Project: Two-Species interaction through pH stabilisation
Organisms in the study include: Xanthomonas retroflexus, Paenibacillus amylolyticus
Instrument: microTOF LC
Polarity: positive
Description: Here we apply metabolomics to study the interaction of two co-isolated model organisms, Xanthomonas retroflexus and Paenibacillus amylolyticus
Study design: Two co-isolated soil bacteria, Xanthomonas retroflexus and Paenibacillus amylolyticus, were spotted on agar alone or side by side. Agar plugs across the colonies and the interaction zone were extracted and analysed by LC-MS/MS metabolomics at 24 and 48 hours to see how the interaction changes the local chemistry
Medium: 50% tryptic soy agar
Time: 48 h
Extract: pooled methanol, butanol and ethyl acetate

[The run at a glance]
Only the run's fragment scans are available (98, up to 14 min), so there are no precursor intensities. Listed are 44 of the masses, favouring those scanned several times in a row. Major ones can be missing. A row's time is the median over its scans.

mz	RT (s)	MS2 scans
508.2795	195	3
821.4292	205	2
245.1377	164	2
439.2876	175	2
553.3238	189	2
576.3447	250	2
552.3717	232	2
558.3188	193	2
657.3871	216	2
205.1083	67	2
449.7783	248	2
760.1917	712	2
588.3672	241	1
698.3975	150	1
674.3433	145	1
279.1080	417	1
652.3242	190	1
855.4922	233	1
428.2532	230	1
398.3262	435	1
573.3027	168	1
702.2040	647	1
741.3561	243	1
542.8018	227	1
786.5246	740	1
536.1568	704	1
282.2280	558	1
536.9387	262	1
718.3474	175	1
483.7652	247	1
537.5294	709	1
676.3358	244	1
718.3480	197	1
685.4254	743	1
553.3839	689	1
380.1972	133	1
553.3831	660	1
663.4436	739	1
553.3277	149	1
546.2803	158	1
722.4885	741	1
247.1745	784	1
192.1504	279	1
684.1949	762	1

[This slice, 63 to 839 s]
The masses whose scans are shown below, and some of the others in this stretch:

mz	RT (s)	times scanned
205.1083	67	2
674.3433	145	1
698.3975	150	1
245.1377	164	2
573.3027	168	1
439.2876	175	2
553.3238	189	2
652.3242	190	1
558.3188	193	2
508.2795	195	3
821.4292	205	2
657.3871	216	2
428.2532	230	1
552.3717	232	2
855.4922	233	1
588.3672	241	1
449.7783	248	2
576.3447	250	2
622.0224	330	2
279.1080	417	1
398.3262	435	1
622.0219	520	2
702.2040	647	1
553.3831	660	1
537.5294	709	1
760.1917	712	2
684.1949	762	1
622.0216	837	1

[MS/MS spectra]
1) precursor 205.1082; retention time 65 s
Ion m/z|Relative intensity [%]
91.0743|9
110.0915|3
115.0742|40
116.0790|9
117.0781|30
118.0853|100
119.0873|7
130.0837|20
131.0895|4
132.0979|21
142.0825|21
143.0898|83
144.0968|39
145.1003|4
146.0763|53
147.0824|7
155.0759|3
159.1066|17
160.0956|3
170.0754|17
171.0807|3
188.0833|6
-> Probably not a sample metabolite as such: calcium adduct ion, CaC6H19N3O2+. This scan alone may not settle the call. Confidence 0.60.

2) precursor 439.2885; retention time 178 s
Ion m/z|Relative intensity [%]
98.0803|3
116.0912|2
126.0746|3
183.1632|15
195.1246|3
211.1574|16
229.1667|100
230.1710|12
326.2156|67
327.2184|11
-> C22H39N4O5+; most likely C22H38N4O5 as [M+H]+. No structure assigned. This scan alone may not settle the call. Confidence 0.72.
Chance of each structure for C22H38N4O5 [M+H]+:
  CC(C)CC(N)C(=O)N1CCCC1C(=O)N1CCCC1C(=O)NC(CC(C)C)C(=O)O 9%
  CCC(C)C(N)C(=O)N1CCCC1C(=O)N1CCCC1C(=O)NC(CC(C)C)C(=O)O (in silico) 5%
  CCC(C)C(N)C(=O)N1CCCC1C(=O)N1CCCC1C(=O)NC(C(=O)O)C(C)CC (in silico) 4%
  CCC(C)C(NC(=O)C1CCCN1C(=O)C1CCCN1C(=O)C(N)CC(C)C)C(=O)O (in silico) 3%
  something else 79%
Peaks:
  211.1574 C10H19N4O+
  229.1667 C10H21N4O2+
  326.2156 C21H28NO2+

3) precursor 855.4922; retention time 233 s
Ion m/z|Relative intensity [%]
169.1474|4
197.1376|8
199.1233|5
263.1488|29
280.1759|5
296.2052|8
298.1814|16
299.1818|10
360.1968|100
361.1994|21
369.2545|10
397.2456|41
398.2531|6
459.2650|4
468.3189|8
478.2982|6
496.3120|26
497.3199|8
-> C43H67N8O10+; most likely C43H66N8O10 as [M+H]+. No structure assigned. Confidence 0.72.
Chance of each structure for C43H66N8O10 [M+H]+:
  CC(C)C(NC(=O)C(NC(=O)C1CCCN1C(=O)C(N)C(C)O)C(C)C)C(=O)NC(C(=O)N1CCCC1C(=O)N1CCCC1C(=O)NC(Cc1ccccc1)C(=O)O)C(C)C 16%
  something else 84%
Peaks:
  199.1233 C13H15N2+

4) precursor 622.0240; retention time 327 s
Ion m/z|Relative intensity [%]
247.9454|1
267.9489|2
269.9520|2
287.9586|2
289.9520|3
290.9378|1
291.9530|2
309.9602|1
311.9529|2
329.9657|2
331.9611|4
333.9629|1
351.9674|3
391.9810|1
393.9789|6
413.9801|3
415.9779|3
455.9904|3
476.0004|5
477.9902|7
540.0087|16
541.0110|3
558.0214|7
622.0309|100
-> Reads as inorganic or metal-containing ion. This scan alone may not settle the call. Confidence 0.76.

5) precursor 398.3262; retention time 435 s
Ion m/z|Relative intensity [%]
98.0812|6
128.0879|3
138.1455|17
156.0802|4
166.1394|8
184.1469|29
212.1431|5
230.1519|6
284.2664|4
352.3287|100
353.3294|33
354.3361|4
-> Tentative composition C23H44NO4+. This scan alone may not settle the call. Some main peaks are unassigned, so the spectrum may be mixed.

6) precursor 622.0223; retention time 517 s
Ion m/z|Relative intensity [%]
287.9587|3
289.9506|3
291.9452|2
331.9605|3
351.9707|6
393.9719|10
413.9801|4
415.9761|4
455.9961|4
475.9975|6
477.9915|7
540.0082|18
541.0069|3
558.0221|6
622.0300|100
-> Reads as inorganic or metal-containing ion. This scan alone may not settle the call. Confidence 0.68.

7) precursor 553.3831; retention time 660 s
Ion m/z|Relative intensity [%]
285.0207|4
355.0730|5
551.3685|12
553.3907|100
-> Reads as siloxane background ion. This scan alone may not settle the call. Confidence 0.93.

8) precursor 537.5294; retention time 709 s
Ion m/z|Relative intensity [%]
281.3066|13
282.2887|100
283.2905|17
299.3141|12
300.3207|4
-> Tentative composition C34H69N2O2+. Some main peaks are unassigned, so the spectrum may be mixed.

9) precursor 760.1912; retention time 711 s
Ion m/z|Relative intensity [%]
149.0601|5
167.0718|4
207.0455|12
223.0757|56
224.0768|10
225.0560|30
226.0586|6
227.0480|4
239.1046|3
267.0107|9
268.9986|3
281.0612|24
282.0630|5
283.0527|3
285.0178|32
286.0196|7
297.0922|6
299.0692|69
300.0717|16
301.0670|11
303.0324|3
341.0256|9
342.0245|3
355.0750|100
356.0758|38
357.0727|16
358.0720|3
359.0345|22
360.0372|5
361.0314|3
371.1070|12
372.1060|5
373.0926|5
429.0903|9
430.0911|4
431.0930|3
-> Reads as siloxane background ion. This scan alone may not settle the call. Confidence 0.92.

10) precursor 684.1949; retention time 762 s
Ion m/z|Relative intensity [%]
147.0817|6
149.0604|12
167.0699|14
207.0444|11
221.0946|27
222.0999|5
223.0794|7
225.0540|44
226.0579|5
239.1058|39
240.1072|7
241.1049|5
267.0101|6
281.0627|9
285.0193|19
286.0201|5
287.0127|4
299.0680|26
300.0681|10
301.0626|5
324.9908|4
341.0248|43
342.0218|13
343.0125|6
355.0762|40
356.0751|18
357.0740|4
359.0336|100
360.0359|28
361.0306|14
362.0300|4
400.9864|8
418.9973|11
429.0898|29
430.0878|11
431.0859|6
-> Reads as siloxane background ion. This scan alone may not settle the call. Confidence 0.83.

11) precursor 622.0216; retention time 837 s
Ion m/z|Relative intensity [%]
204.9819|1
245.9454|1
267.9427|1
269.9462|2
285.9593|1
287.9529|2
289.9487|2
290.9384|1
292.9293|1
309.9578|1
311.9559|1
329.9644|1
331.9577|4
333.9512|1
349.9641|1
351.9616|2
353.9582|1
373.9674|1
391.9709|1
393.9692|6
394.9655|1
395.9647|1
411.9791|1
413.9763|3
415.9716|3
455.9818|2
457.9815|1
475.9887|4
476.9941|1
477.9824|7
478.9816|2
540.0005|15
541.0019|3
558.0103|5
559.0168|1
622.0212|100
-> Reads as inorganic or metal-containing ion. This scan alone may not settle the call. Confidence 0.74.

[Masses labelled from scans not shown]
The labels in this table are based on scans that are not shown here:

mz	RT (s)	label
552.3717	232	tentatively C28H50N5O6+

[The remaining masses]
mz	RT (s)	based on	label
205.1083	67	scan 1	probably a calcium adduct ion
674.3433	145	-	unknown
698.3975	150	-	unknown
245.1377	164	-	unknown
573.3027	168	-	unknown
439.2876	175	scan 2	probably C22H38N4O5 [M+H]+
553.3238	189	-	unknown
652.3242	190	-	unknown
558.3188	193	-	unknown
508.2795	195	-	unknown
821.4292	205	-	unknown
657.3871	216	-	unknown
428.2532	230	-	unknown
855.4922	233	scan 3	probably C43H66N8O10 [M+H]+
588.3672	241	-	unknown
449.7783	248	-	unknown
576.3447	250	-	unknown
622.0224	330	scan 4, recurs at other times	probably an inorganic or metal-containing ion (perhaps background, or a peak's tail)
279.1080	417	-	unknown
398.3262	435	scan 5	tentatively C23H44NO4+ (the spectrum may be mixed)
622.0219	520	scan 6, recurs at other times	probably an inorganic or metal-containing ion (perhaps background, or a peak's tail)
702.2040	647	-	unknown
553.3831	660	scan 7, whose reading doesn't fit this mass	unknown
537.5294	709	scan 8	tentatively C34H69N2O2+ (the spectrum may be mixed)
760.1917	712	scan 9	probably a siloxane background ion
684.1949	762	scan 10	probably a siloxane background ion
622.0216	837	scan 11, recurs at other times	probably an inorganic or metal-containing ion (perhaps background, or a peak's tail)